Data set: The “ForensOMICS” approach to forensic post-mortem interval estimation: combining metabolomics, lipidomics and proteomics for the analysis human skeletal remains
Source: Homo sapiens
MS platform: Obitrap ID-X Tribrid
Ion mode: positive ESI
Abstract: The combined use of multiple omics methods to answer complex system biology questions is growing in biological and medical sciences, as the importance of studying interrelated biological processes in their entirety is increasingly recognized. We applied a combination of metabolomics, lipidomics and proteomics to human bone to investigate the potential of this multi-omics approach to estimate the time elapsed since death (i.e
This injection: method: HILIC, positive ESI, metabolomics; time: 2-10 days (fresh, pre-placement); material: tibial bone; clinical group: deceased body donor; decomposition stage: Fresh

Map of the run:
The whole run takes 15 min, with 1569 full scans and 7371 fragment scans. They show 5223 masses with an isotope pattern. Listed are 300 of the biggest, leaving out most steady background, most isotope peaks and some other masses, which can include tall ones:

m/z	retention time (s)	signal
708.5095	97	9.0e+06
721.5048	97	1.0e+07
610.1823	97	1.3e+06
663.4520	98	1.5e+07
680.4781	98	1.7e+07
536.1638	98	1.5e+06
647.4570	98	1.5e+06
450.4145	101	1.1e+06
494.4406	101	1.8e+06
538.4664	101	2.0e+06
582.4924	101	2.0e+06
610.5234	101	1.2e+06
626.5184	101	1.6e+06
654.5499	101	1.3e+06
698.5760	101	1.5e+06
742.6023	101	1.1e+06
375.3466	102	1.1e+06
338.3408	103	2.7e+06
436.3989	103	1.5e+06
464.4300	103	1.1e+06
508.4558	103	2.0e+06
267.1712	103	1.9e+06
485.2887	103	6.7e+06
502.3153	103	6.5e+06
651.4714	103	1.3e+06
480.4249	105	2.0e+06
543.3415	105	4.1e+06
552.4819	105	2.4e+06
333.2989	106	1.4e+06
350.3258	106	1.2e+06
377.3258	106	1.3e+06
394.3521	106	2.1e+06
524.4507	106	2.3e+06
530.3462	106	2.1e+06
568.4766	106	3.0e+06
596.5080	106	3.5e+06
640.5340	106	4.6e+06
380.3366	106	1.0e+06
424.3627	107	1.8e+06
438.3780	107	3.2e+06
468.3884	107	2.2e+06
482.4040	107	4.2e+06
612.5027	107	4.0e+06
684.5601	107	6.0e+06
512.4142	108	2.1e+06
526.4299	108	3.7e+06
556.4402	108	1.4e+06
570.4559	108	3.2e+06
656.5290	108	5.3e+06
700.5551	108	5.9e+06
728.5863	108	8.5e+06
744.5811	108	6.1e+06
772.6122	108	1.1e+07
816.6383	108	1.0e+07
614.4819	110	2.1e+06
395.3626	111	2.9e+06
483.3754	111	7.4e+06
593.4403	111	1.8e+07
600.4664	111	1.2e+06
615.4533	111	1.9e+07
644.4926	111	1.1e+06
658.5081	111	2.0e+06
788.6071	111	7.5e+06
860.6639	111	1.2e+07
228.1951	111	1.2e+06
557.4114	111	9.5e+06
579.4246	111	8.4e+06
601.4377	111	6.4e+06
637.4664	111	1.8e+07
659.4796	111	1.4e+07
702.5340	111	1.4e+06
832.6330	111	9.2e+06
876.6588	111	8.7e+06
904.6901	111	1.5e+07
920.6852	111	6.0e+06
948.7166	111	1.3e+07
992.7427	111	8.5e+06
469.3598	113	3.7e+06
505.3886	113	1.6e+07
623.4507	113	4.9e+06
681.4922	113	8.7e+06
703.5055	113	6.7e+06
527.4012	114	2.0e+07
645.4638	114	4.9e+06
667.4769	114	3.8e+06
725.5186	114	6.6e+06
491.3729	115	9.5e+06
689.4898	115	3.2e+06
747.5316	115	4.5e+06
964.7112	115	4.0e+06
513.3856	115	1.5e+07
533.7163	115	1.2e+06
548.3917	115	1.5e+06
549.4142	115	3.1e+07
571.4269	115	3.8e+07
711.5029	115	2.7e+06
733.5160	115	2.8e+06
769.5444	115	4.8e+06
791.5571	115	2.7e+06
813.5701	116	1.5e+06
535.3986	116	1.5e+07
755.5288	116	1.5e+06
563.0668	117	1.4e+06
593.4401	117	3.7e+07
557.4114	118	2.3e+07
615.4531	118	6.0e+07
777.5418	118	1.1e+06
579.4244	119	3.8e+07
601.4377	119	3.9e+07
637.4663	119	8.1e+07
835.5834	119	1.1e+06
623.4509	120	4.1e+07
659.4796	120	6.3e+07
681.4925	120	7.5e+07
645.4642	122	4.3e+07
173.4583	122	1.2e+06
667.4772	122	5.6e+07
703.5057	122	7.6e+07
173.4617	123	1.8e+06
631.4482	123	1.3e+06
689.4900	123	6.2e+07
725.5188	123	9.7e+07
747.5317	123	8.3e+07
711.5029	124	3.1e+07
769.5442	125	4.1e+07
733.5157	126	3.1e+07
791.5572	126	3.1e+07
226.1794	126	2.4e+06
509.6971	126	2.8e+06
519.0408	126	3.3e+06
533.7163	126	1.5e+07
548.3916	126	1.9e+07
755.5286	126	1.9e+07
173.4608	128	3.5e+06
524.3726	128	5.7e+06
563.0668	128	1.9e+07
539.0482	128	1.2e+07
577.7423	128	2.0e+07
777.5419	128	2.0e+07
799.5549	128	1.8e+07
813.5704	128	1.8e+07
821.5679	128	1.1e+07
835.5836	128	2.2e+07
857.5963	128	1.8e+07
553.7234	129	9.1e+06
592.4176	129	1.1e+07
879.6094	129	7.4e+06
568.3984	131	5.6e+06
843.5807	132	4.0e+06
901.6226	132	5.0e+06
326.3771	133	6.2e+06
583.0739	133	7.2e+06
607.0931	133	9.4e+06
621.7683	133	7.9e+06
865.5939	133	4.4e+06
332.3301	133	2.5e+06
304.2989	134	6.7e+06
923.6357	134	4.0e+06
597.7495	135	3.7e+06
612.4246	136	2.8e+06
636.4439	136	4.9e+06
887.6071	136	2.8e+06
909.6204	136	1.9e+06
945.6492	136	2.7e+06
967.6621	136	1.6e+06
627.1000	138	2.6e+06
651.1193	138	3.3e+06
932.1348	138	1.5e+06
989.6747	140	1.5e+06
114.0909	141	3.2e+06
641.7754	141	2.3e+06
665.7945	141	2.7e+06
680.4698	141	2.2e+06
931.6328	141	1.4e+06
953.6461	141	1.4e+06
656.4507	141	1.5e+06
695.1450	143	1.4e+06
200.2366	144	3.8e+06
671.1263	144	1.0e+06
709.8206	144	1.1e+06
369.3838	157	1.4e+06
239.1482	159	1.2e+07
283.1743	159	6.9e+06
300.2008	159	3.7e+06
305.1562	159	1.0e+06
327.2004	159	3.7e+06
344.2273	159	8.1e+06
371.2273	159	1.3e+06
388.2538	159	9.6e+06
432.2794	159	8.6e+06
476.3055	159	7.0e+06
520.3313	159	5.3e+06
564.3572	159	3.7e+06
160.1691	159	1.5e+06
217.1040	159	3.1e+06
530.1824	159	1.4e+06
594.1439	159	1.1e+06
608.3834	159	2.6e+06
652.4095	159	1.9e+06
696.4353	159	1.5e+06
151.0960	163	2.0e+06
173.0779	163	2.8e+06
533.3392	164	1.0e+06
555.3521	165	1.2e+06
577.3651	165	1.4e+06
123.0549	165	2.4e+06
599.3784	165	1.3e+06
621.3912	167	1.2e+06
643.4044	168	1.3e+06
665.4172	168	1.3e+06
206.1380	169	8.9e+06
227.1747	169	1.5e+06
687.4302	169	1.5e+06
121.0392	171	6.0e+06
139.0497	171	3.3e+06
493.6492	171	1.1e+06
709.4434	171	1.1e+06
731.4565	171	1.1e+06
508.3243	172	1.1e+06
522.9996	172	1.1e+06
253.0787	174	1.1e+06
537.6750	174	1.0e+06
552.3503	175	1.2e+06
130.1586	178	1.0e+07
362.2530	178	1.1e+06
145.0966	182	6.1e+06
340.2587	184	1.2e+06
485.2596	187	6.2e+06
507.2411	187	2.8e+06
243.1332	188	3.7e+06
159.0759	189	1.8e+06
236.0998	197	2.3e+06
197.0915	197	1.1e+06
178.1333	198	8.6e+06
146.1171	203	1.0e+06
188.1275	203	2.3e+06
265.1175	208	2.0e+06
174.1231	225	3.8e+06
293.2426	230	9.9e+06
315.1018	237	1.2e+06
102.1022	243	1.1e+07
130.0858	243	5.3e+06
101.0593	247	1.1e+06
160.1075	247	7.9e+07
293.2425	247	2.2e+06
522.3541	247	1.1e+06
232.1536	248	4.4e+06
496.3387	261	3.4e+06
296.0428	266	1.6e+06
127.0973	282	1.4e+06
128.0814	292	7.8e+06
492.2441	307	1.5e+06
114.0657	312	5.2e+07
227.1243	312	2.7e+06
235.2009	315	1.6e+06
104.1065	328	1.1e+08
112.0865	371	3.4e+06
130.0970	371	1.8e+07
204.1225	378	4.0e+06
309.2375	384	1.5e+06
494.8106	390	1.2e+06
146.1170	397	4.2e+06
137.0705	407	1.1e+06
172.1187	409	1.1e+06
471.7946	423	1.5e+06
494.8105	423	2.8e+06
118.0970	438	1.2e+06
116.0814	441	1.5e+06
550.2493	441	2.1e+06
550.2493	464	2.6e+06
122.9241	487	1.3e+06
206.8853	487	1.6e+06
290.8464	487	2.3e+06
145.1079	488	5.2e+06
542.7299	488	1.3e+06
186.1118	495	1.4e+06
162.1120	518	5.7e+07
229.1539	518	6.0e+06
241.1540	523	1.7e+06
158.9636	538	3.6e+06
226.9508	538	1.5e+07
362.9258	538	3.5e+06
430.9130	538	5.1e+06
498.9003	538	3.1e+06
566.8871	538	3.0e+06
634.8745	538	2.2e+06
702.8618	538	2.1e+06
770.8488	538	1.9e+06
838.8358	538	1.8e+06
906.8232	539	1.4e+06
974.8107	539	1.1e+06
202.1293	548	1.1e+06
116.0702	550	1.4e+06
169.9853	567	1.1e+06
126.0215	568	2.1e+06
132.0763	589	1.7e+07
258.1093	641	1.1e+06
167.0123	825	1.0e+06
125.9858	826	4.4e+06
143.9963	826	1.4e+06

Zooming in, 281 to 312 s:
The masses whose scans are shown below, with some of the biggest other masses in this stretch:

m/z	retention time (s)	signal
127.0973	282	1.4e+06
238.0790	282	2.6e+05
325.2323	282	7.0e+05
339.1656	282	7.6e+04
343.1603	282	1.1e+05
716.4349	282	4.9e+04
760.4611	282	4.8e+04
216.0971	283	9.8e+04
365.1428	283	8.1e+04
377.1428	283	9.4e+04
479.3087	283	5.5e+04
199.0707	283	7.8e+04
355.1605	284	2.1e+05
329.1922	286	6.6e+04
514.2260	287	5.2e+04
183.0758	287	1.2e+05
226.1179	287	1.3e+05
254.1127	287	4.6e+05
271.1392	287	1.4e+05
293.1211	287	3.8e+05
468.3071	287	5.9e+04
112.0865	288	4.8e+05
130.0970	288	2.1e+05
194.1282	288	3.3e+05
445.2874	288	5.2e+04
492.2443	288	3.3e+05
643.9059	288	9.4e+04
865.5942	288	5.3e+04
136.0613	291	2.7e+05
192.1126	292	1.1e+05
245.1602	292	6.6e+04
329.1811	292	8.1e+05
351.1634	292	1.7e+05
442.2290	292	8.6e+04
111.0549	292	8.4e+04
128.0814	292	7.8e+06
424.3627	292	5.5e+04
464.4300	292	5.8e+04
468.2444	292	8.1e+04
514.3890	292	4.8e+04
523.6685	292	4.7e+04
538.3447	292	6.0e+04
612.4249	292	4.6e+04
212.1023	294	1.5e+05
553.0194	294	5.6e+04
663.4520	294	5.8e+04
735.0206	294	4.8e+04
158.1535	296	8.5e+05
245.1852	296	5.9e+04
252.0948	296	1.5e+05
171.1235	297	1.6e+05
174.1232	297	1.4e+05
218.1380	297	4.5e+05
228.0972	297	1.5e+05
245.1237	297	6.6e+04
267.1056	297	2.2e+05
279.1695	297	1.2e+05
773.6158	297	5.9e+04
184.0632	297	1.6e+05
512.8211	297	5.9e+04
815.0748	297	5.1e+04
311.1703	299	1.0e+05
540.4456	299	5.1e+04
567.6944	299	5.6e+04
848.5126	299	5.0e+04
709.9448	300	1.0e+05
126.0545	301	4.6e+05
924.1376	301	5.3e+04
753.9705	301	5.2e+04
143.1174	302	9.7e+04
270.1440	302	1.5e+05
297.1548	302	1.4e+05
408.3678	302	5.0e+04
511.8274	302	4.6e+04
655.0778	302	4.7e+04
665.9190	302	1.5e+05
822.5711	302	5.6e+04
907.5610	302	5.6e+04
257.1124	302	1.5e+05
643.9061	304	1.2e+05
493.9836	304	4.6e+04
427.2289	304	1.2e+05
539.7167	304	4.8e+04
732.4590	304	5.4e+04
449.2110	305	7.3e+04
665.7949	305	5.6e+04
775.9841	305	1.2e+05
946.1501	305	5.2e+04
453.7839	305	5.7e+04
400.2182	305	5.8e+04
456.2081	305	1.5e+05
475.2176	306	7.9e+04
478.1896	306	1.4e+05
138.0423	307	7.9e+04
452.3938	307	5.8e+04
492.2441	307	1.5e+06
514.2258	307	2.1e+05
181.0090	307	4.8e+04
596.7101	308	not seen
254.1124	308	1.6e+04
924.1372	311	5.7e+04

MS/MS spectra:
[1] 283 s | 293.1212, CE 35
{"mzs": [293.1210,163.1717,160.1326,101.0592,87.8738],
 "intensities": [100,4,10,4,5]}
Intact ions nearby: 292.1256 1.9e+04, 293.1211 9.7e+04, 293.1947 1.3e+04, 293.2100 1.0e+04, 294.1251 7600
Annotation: Ion formula probably C11H18N4NaO4+. This scan alone may not settle the call. Confidence 0.77.
Assigned peaks: 293.1210 precursor; 160.1326 C8H18NO2+ (loss of C3N3NaO2); 101.0592 C5H9O2+ (loss of C6H9N4NaO2)

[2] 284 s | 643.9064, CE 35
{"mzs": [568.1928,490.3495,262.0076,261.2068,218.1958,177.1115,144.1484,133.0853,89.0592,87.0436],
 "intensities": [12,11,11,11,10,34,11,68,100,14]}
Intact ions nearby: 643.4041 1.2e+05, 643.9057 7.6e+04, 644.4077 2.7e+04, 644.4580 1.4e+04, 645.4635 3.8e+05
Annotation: Formula: undetermined. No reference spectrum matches. The spectrum may be mixed.

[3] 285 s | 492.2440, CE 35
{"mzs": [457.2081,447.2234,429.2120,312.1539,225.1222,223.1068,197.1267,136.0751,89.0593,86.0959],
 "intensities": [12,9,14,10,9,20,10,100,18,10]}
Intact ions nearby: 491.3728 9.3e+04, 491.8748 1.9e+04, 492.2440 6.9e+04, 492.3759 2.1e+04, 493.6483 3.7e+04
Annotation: Ion formula probably C23H34N5O7+. Confidence 0.63.
Assigned peaks: 429.2120 C22H29N4O5+ (loss of CH5NO2); 312.1539 C14H22N3O5+ (loss of C9H12N2O2); 225.1222 C11H17N2O3+; 223.1068 C11H15N2O3+; 197.1267 C10H17N2O2+; 136.0751 C8H10NO+; 89.0593 C4H9O2+; 86.0959 C5H12N+

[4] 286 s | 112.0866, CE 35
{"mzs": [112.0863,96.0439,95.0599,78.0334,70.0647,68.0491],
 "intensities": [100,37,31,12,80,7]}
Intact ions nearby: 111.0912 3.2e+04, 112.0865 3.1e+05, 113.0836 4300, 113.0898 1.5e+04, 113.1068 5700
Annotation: C5H10N3+; most likely C5H9N3 as [M+H]+. No structure assigned. Confidence 0.74.
Assigned peaks: 112.0863 precursor; 95.0599 C5H7N2+ (loss of NH3); 70.0647 C4H8N+ (loss of CH2N2); 68.0491 C4H6N+ (loss of CH4N2)
Ranked candidates for C5H9N3 [M+H]+: 0.29 2,5-dihydropyrrole-1-carboximidamide, N=C(N)N1CC=CC1; 0.06 5-imino-3,4-dihydro-2H-pyridin-6-amine, N=C1CCCN=C1N; 0.65 not listed

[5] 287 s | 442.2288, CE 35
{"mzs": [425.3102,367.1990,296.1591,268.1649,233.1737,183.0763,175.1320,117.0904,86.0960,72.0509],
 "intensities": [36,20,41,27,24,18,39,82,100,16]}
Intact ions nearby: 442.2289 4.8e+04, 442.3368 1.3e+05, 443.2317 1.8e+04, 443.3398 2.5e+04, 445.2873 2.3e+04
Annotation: Formula: undetermined. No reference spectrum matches. The spectrum may be mixed.

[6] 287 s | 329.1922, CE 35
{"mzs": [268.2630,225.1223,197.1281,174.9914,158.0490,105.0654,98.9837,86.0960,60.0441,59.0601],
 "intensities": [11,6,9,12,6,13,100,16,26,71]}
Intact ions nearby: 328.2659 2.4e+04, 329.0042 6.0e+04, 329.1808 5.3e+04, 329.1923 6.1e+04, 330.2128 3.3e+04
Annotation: Formula: undetermined. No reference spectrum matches. The spectrum may be mixed.

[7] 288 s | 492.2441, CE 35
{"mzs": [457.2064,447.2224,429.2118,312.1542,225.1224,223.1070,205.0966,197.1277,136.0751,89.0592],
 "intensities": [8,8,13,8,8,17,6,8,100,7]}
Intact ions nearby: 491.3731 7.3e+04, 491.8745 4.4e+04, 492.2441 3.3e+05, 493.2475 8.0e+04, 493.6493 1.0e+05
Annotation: C23H34N5O7+; most likely C23H33N5O7 as [M+H]+. No structure assigned. Confidence 0.88.
Assigned peaks: 457.2064 C23H29N4O6+ (loss of H2O + NH3); 447.2224 C22H31N4O6+ (loss of CH3NO); 429.2118 C22H29N4O5+ (loss of CH5NO2); 312.1542 C14H22N3O5+ (loss of C9H12N2O2); 225.1224 C11H17N2O3+; 223.1070 C11H15N2O3+; 205.0966 C11H13N2O2+; 197.1277 C10H17N2O2+; 136.0751 C8H10NO+; 89.0592 C4H9O2+
Ranked candidates for C23H33N5O7 [M+H]+: 0.14 CC(C)CC(NC(=O)C1CCC(=O)N1)C(=O)NC(CO)C(=O)NC(Cc1ccc(O)cc1)C(N)=O (in silico); 0.86 not listed

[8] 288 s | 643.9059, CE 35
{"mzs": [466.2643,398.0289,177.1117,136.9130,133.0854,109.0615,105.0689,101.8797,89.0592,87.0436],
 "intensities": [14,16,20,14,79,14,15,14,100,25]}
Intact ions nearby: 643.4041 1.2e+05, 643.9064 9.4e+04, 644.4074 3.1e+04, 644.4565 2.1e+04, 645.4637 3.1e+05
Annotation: Formula: undetermined. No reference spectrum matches. The spectrum may be mixed.

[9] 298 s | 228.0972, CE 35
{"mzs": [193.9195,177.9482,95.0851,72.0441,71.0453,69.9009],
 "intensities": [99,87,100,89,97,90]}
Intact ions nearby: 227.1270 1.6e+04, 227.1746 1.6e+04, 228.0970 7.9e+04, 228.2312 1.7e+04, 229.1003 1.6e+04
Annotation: Composition C9H14N3O4+; not identified further. This scan alone may not settle the call.

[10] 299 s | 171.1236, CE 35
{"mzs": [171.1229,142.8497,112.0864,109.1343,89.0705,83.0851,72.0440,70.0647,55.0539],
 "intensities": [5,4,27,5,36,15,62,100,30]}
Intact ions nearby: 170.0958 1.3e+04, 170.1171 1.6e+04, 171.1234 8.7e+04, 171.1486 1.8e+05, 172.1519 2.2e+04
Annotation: C7H15N4O+; most likely C7H14N4O as [M+H]+. No structure assigned. Confidence 0.76. The spectrum may be mixed.
Assigned peaks: 171.1229 precursor; 112.0864 C5H10N3+ (loss of C2H5NO); 89.0705 C3H9N2O+ (loss of C4H6N2); 72.0440 C3H6NO+ (loss of C4H9N3); 70.0647 C4H8N+ (loss of C3H7N3O); 55.0539 C4H7+ (loss of C3H8N4O)
Ranked candidates for C7H14N4O [M+H]+: 0.14 CC(=O)NC1CCCN1C(=N)N (in silico); 0.06 CC(=O)NCCC1CN=C(N)N1; 0.03 CNC(=O)C1CCCN1C(=N)N (in silico); 0.03 N=C(N)N1CCCC1CC(N)=O (in silico); 0.74 not listed

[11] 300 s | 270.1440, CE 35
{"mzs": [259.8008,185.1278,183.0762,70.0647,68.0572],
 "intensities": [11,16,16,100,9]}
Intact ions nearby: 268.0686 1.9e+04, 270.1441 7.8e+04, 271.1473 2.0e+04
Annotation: Ion formula probably C12H20N3O4+. Confidence 0.81.
Assigned peaks: 185.1278 C9H17N2O2+ (loss of C3H3NO2); 183.0762 C8H11N2O3+ (loss of C4H9NO); 70.0647 C4H8N+

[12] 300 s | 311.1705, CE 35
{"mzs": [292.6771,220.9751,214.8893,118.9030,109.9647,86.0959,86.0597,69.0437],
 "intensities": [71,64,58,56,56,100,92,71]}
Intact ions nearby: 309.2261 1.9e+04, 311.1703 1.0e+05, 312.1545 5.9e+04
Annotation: Composition C14H23N4O4+; not identified further. This scan alone may not settle the call. Much of the strong signal is not assigned to this ion.

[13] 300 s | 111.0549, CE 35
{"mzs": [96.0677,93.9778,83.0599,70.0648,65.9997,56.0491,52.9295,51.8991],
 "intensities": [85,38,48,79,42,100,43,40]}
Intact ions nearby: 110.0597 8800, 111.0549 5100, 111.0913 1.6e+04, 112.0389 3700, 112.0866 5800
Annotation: [M+H]+ of C5H6N2O; best candidate, uncertain: 1-Acetylimidazole, CC(=O)n1ccnc1. The spectrum may be mixed.

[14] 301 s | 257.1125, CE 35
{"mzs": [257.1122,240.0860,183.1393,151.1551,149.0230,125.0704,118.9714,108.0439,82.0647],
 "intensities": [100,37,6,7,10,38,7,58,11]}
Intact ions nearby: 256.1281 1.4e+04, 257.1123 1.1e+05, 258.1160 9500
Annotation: [M+H]+ of C11H16N2O5; best candidate, uncertain: 1-(beta-Ribofuranosyl)-1,4-dihydronicotinamide, NC(=O)C1=CN(C2OC(CO)C(O)C2O)C=CC1. Confidence 0.57.
Assigned peaks: 257.1122 precursor; 240.0860 C11H14NO5+ (loss of NH3); 149.0230 C8H5O3+; 125.0704 C6H9N2O+ (loss of C5H8O4); 108.0439 C6H6NO+ (loss of C5H11NO4); 82.0647 C5H8N+ (loss of C6H9NO5)
Ranked candidates for C11H16N2O5 [M+H]+: 0.57 1-(beta-Ribofuranosyl)-1,4-dihydronicotinamide, NC(=O)C1=CN(C2OC(CO)C(O)C2O)C=CC1; 0.03 NC(=O)C1=CN(C2(O)COC(CO)C2O)C=CC1; 0.40 not listed

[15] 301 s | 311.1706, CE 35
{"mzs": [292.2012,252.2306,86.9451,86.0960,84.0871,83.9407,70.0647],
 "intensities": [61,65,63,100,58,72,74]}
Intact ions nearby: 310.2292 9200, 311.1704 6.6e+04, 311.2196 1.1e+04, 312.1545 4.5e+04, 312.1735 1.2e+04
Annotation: Composition C14H23N4O4+; not identified further. This scan alone may not settle the call. Much of the strong signal is not assigned to this ion.

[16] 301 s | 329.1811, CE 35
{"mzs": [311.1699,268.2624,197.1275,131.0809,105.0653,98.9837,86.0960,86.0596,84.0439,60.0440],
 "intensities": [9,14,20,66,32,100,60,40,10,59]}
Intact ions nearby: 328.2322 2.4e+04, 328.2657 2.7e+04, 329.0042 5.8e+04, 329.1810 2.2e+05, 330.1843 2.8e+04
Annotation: C14H25N4O5+; most likely C14H24N4O5 as [M+H]+. No structure assigned. Confidence 0.86.
Assigned peaks: 311.1699 C14H23N4O4+ (loss of H2O); 197.1275 C10H17N2O2+ (loss of C4H8N2O3); 131.0809 C5H11N2O2+ (loss of C9H14N2O3); 105.0653 C3H9N2O2+; 86.0960 C5H12N+; 86.0596 C4H8NO+; 84.0439 C4H6NO+; 60.0440 C2H6NO+

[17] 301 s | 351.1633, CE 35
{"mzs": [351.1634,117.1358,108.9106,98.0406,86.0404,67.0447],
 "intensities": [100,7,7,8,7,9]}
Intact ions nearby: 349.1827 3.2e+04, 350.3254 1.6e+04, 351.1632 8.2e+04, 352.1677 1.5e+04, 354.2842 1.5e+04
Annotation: Elutes with scan 16, and together they fit one molecule, C14H24N4O5, as [M+H]+ there and [M+Na]+ here. That would make the ion C14H24N4NaO5+.

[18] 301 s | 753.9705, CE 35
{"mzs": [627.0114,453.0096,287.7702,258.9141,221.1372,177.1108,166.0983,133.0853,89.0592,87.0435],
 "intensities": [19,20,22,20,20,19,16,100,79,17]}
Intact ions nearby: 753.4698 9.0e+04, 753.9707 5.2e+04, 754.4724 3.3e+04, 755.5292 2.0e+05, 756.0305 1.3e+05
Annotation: Formula: undetermined. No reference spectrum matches. The spectrum may be mixed.

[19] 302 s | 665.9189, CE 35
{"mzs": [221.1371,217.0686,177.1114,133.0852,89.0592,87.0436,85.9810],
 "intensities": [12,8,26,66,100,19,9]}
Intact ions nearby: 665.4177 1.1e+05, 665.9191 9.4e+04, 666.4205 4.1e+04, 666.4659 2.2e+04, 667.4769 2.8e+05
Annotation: Ranked ion formulas (unconfirmed): C14H19BrCl2N3O18+, score 0.09. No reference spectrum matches. The spectrum may be mixed.

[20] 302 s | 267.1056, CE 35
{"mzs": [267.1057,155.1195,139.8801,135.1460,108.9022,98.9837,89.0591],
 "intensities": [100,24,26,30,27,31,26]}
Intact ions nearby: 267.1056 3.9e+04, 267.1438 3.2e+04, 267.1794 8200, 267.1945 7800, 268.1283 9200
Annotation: Ion formula probably C9H16N4NaO4+. Another ion of the same compound would help confirm this. The spectrum may be mixed.

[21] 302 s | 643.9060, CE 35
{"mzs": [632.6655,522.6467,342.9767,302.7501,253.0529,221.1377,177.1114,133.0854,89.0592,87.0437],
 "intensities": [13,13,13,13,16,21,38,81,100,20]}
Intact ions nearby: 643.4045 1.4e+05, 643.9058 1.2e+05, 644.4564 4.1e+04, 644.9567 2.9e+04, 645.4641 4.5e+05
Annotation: Formula: undetermined. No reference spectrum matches. The spectrum may be mixed.

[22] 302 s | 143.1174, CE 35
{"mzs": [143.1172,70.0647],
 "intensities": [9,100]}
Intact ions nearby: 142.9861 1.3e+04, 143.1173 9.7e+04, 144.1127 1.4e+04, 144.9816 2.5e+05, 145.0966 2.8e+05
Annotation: C7H15N2O+; most likely C7H14N2O as [M+H]+. No structure assigned. Confidence 0.72.
Assigned peaks: 143.1172 precursor; 70.0647 C4H8N+ (loss of C3H7NO)
Ranked candidates for C7H14N2O [M+H]+: 0.26 N,N-dimethylpyrrolidine-2-carboxamide, CN(C)C(=O)C1CCCN1; 0.74 not listed

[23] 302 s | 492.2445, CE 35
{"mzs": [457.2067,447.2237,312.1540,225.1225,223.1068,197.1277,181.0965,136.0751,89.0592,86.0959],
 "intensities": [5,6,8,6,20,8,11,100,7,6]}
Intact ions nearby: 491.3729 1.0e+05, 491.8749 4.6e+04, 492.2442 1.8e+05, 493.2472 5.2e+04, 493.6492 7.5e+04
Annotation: C23H34N5O7+; most likely C23H33N5O7 as [M+H]+. No structure assigned. Confidence 0.88.
Assigned peaks: 457.2067 C23H29N4O6+ (loss of H2O + NH3); 312.1540 C14H22N3O5+ (loss of C9H12N2O2); 225.1225 C11H17N2O3+; 223.1068 C11H15N2O3+; 197.1277 C10H17N2O2+; 181.0965 C9H13N2O2+; 136.0751 C8H10NO+; 89.0592 C4H9O2+; 86.0959 C5H12N+
Ranked candidates for C23H33N5O7 [M+H]+: 0.14 CC(C)CC(NC(=O)C1CCC(=O)N1)C(=O)NC(CO)C(=O)NC(Cc1ccc(O)cc1)C(N)=O (in silico); 0.86 not listed

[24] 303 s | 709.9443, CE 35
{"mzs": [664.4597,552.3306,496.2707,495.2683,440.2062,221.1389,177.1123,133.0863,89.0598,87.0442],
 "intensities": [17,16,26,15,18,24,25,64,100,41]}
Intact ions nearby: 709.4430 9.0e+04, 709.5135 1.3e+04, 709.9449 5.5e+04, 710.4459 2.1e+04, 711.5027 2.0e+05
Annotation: Formula: undetermined. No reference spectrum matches. The spectrum may be mixed.

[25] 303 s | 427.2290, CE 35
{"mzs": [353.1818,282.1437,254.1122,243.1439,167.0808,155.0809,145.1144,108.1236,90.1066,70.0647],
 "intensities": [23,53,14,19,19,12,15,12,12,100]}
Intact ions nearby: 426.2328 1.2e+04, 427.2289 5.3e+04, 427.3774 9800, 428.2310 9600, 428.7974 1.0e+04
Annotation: C18H31N6O6+; most likely C18H30N6O6 as [M+H]+. No structure assigned. Confidence 0.72.
Assigned peaks: 282.1437 C13H20N3O4+ (loss of C5H11N3O2); 254.1122 C11H16N3O4+ (loss of C7H15N3O2); 243.1439 C10H19N4O3+ (loss of C8H12N2O3); 167.0808 C8H11N2O2+; 155.0809 C7H11N2O2+; 70.0647 C4H8N+
Ranked candidates for C18H30N6O6 [M+H]+: 0.06 CC(NC(=O)C1CCCN1C(=O)C1CCCN1C(=O)C(N)CO)C(=O)NCC(N)=O (in silico); 0.05 CC(=O)NC(C)C(=O)NC(C)C(=O)N1CCCC1C(=O)NC(C)C(=O)NCC(N)=O (in silico); 0.89 not listed

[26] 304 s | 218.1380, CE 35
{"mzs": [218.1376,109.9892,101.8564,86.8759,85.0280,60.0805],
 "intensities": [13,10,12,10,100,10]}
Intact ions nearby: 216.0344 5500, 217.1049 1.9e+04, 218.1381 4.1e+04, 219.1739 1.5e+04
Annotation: Composition C10H20NO4+; not identified further. Confidence 1.00.
Assigned peaks: 218.1376 precursor; 85.0280 C4H5O2+ (loss of C6H15NO2); 60.0805 C3H10N+ (loss of C7H10O4)

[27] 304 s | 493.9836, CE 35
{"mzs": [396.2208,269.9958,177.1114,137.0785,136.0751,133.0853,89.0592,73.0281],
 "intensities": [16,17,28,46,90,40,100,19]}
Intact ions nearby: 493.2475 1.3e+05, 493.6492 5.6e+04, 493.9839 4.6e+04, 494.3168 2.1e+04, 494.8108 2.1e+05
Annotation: Formula: undetermined. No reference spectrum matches. The spectrum may be mixed.

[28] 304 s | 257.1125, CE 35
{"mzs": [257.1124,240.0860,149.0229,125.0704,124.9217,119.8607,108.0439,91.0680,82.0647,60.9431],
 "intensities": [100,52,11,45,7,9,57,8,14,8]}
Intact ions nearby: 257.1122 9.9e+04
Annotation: [M+H]+ of C11H16N2O5; best candidate, uncertain: 1-(beta-Ribofuranosyl)-1,4-dihydronicotinamide, NC(=O)C1=CN(C2OC(CO)C(O)C2O)C=CC1. Confidence 0.57.
Assigned peaks: 257.1124 precursor; 240.0860 C11H14NO5+ (loss of NH3); 149.0229 C8H5O3+; 125.0704 C6H9N2O+ (loss of C5H8O4); 108.0439 C6H6NO+ (loss of C5H11NO4); 82.0647 C5H8N+ (loss of C6H9NO5)
Ranked candidates for C11H16N2O5 [M+H]+: 0.57 1-(beta-Ribofuranosyl)-1,4-dihydronicotinamide, NC(=O)C1=CN(C2OC(CO)C(O)C2O)C=CC1; 0.03 NC(=O)C1=CN(C2(O)COC(CO)C2O)C=CC1; 0.40 not listed

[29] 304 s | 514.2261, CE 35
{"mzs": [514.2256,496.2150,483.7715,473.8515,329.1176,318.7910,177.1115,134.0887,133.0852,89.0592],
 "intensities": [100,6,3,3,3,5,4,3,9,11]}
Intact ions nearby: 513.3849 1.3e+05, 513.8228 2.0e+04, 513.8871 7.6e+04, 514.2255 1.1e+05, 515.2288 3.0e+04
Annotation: Appears at about the same time as scan 23, and the two masses fit one molecule, C23H33N5O7, as [M+H]+ there and [M+Na]+ here. That would make the ion C23H33N5NaO7+.
Assigned peaks: 514.2256 precursor; 496.2150 C23H31N5NaO6+ (loss of H2O); 177.1115 C8H17O4+; 133.0852 C6H13O3+; 89.0592 C4H9O2+

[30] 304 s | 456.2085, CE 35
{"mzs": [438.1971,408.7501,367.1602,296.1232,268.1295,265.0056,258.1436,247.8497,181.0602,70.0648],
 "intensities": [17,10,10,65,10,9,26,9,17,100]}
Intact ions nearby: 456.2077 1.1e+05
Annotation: Losses from the precursor: H2O to 438.1971. Formula: undetermined. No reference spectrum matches.

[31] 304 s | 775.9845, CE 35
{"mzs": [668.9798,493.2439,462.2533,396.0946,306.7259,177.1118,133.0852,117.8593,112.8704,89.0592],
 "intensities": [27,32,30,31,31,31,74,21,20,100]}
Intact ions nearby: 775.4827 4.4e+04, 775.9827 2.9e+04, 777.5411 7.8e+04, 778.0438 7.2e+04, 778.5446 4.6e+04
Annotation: Formula: undetermined. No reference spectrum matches. The spectrum may be mixed.

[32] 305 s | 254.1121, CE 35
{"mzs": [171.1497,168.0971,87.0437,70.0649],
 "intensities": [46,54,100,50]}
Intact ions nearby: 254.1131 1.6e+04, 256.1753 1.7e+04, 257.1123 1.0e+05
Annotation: Ion formula probably C11H16N3O4+. This scan alone may not settle the call. Confidence 0.87.
Assigned peaks: 87.0437 C4H7O2+ (loss of C7H9N3O2); 70.0649 C4H8N+ (loss of C7H8N2O4)
Ranked candidates for C11H15N3O4 [M+H]+: 0.12 O=C(O)CCCC(=O)NC1(c2ncon2)CCC1; 0.88 not listed

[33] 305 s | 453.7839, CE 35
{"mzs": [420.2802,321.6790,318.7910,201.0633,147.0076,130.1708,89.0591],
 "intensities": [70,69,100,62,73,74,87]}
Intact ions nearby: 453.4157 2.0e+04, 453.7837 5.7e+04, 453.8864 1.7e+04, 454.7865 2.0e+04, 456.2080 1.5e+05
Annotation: Reads as inorganic or metal-containing ion. This scan alone may not settle the call. Confidence 0.78.

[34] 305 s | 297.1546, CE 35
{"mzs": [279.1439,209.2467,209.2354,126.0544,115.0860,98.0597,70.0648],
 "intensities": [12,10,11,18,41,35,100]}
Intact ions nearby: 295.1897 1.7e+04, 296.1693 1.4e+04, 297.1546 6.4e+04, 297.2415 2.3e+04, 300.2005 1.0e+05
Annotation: C13H21N4O4+; most likely C13H20N4O4 as [M+H]+. No structure assigned. Confidence 0.97.
Assigned peaks: 279.1439 C13H19N4O3+ (loss of H2O); 126.0544 C6H8NO2+ (loss of C7H13N3O2); 115.0860 C5H11N2O+ (loss of C8H10N2O3); 98.0597 C5H8NO+ (loss of C8H13N3O3); 70.0648 C4H8N+
Ranked candidates for C13H20N4O4 [M+H]+: 0.13 NC(=O)C1CCCN1C(=O)CNC(=O)C1CCCN1C=O (in silico); 0.04 CC(NC(=O)C1CCC(=O)N1)C(=O)N1CCCC1C(N)=O; 0.83 not listed

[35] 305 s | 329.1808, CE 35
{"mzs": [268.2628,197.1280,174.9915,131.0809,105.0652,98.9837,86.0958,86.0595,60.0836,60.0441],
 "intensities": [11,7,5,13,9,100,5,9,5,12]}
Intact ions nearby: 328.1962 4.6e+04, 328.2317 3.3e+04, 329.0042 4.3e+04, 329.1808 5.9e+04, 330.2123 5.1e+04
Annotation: Composition C14H25N4O5+; not identified further. This scan alone may not settle the call. Much of the strong signal is not assigned to this ion.

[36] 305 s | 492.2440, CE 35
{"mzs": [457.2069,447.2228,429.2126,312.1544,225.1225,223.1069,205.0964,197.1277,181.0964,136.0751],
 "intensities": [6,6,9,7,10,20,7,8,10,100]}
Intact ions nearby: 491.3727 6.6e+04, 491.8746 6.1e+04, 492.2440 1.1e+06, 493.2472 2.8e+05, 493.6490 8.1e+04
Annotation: C23H34N5O7+; most likely C23H33N5O7 as [M+H]+. No structure assigned. Confidence 0.90.
Assigned peaks: 457.2069 C23H29N4O6+ (loss of H2O + NH3); 447.2228 C22H31N4O6+ (loss of CH3NO); 429.2126 C22H29N4O5+ (loss of CH5NO2); 312.1544 C14H22N3O5+ (loss of C9H12N2O2); 225.1225 C11H17N2O3+; 223.1069 C11H15N2O3+; 205.0964 C11H13N2O2+; 197.1277 C10H17N2O2+; 181.0964 C9H13N2O2+; 136.0751 C8H10NO+
Ranked candidates for C23H33N5O7 [M+H]+: 0.14 CC(C)CC(NC(=O)C1CCC(=O)N1)C(=O)NC(CO)C(=O)NC(Cc1ccc(O)cc1)C(N)=O (in silico); 0.86 not listed

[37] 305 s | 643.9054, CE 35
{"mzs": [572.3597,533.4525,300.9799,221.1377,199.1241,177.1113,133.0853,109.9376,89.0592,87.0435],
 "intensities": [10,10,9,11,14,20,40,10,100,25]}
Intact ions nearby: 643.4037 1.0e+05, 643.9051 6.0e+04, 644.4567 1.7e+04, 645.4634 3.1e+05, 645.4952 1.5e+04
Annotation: Formula: undetermined. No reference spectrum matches. The spectrum may be mixed.

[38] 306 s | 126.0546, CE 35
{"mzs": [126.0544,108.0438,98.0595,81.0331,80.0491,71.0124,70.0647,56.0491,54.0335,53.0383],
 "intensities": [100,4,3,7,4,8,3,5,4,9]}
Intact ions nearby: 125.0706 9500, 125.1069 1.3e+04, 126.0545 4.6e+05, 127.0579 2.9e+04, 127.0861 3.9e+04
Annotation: Composition C6H8NO2+; not identified further. Confidence 1.00.
Assigned peaks: 126.0544 precursor; 108.0438 C6H6NO+ (loss of H2O); 98.0595 C5H8NO+ (loss of CO); 81.0331 C5H5O+ (loss of CH3NO); 80.0491 C5H6N+ (loss of CH2O2); 71.0124 C3H3O2+ (loss of C3H5N); 70.0647 C4H8N+ (loss of C2O2); 56.0491 C3H6N+ (loss of C3H2O2); 54.0335 C3H4N+ (loss of C3H4O2); 53.0383 C4H5+ (loss of C2H3NO2)

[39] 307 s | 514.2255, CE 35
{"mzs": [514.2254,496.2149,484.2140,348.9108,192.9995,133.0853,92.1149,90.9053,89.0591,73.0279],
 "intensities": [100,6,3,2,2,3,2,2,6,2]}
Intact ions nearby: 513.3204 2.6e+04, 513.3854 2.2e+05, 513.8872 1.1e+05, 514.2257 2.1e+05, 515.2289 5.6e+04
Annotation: Appears at about the same time as scan 23, and together they fit one molecule, C23H33N5O7, as [M+H]+ there and [M+Na]+ here. The ion is then C23H33N5NaO7+.
Assigned peaks: 514.2254 precursor; 496.2149 C23H31N5NaO6+ (loss of H2O); 484.2140 C22H31N5NaO6+ (loss of CH2O); 133.0853 C6H13O3+; 89.0591 C4H9O2+; 73.0279 C3H5O2+

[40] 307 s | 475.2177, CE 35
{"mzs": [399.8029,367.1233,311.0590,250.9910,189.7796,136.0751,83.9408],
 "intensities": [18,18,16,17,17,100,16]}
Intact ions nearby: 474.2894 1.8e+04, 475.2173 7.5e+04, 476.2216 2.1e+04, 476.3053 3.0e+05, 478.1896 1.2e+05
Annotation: Ion formula probably C23H31N4O7+. This scan alone may not settle the call. Confidence 0.77.
Assigned peaks: 367.1233 C15H19N4O7+ (loss of C8H12); 136.0751 C8H10NO+

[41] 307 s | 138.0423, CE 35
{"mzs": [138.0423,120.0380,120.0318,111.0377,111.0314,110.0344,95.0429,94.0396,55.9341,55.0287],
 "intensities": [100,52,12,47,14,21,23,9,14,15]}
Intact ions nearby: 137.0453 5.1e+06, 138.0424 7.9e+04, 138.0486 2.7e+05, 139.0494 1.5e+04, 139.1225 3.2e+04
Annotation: Formula: undetermined. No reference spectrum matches. The spectrum may be mixed.

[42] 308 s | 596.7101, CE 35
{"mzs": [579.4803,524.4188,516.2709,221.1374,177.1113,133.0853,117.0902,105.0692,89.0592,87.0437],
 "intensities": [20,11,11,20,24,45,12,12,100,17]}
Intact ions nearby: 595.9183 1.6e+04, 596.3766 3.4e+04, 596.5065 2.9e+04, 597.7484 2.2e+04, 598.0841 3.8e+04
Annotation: Formula: undetermined. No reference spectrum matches.

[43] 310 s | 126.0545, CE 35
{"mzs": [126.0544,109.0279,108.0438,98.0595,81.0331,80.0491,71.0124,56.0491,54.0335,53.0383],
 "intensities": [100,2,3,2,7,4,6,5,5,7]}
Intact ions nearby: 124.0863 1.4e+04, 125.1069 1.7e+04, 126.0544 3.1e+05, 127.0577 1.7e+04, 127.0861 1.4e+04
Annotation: Composition C6H8NO2+; not identified further. Confidence 1.00.
Assigned peaks: 126.0544 precursor; 109.0279 C6H5O2+ (loss of NH3); 108.0438 C6H6NO+ (loss of H2O); 98.0595 C5H8NO+ (loss of CO); 81.0331 C5H5O+ (loss of CH3NO); 80.0491 C5H6N+ (loss of CH2O2); 71.0124 C3H3O2+ (loss of C3H5N); 56.0491 C3H6N+ (loss of C3H2O2); 54.0335 C3H4N+ (loss of C3H4O2); 53.0383 C4H5+ (loss of C2H3NO2)

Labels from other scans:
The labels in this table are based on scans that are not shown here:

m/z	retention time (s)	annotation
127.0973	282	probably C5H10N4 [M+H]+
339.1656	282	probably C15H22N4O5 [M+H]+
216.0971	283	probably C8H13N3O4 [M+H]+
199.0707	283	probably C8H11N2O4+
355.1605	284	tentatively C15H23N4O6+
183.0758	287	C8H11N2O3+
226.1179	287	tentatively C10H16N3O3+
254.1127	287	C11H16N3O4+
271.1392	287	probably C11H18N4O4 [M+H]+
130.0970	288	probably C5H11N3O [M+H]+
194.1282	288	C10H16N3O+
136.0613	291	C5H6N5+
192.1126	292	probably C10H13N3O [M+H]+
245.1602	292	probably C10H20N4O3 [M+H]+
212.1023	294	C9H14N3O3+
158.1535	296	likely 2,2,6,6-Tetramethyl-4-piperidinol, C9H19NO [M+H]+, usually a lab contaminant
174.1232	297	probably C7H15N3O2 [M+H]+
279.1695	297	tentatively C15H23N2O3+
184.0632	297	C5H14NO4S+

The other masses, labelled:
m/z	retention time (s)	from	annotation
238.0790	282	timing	probably [M+Na]+ of the molecule that gives 216.0971 (C8H13N3O4)
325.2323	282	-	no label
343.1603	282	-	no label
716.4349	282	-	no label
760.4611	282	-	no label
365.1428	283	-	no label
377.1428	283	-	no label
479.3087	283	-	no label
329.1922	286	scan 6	no label
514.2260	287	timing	probably [M+Na]+ of the molecule that gives 492.2443 (C23H33N5O7)
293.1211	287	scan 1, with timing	probably [M+Na]+ of the molecule that gives 271.1392 (C11H18N4O4)
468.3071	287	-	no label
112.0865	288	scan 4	probably C5H9N3 [M+H]+
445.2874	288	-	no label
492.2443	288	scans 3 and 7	probably C23H33N5O7 [M+H]+
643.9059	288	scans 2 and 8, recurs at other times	no label (perhaps background, or a peak's tail)
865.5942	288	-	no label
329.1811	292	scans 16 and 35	probably C14H24N4O5 [M+H]+
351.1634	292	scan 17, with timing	probably [M+Na]+ of the molecule that gives 329.1811 (C14H24N4O5)
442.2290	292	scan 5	no label
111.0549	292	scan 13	tentatively 1-Acetylimidazole, C5H6N2O [M+H]+ (the spectrum may be mixed)
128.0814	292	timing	probably [M+NH4]+ of the molecule that gives 111.0549 (tentatively 1-Acetylimidazole)
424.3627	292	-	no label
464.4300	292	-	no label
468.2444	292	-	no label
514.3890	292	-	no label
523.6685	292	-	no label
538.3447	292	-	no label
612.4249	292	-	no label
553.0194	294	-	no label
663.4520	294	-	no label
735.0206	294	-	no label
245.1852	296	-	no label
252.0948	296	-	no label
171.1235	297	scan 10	probably C7H14N4O [M+H]+ (the spectrum may be mixed)
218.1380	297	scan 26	C10H20NO4+
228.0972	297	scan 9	probably C9H14N3O4+
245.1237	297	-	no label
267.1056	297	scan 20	tentatively C9H16N4NaO4+ (the spectrum may be mixed)
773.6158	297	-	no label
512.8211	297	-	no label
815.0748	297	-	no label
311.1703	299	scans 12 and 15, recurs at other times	probably C14H23N4O4+ (the spectrum may be mixed) (perhaps background, or a peak's tail)
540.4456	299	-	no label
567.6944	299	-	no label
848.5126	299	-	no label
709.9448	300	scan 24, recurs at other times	no label (perhaps background, or a peak's tail)
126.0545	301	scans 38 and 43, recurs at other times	C6H8NO2+ (perhaps background, or a peak's tail)
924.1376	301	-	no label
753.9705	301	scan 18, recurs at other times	no label (perhaps background, or a peak's tail)
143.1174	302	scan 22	probably C7H14N2O [M+H]+
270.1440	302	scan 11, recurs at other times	tentatively C12H20N3O4+ (perhaps background, or a peak's tail)
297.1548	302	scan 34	probably C13H20N4O4 [M+H]+
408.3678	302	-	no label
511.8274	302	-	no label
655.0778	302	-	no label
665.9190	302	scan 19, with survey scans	probably an isotope peak of 665.4174
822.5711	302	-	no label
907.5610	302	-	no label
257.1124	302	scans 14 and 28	tentatively 1-(beta-Ribofuranosyl)-1,4-dihydronicotinamide, C11H16N2O5 [M+H]+
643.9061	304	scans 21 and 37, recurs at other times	no label (perhaps background, or a peak's tail)
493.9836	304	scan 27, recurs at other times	no label (perhaps background, or a peak's tail)
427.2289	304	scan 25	probably C18H30N6O6 [M+H]+
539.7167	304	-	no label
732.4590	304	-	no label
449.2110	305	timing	probably [M+Na]+ of the molecule that gives 427.2289 (C18H30N6O6)
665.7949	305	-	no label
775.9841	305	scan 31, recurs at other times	no label (perhaps background, or a peak's tail)
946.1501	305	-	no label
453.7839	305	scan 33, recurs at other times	probably an inorganic or metal-containing ion (perhaps background, or a peak's tail)
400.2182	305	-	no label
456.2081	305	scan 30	no label
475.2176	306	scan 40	tentatively C23H31N4O7+
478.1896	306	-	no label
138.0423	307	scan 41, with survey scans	probably an isotope peak of 137.0453
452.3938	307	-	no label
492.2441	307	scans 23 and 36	probably C23H33N5O7 [M+H]+
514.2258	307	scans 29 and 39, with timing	probably [M+Na]+ of the molecule that gives 492.2441 (C23H33N5O7)
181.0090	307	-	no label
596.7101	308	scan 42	no label
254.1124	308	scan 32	tentatively C11H16N3O4+
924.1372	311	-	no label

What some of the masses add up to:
- At 283 s, 2 masses probably come from one molecule, C8H13N3O4: 216.0971 [M+H]+ and 238.0790 [M+Na]+.
- At 287 s, 2 masses probably come from one molecule, C11H18N4O4: 271.1392 [M+H]+ and 293.1211 [M+Na]+.
- At 288 s, 2 masses probably come from one molecule, C23H33N5O7: 492.2443 [M+H]+ and 514.2260 [M+Na]+.
- At 292 s, 2 masses probably come from one molecule, C14H24N4O5: 329.1811 [M+H]+ and 351.1634 [M+Na]+.
- At 292 s, 2 masses probably come from one molecule, tentatively 1-Acetylimidazole (C5H6N2O): 111.0549 [M+H]+ and 128.0814 [M+NH4]+.
- At 304 s, 2 masses probably come from one molecule, C18H30N6O6: 427.2289 [M+H]+ and 449.2110 [M+Na]+.
- At 307 s, 2 masses probably come from one molecule, C23H33N5O7: 492.2441 [M+H]+ and 514.2258 [M+Na]+.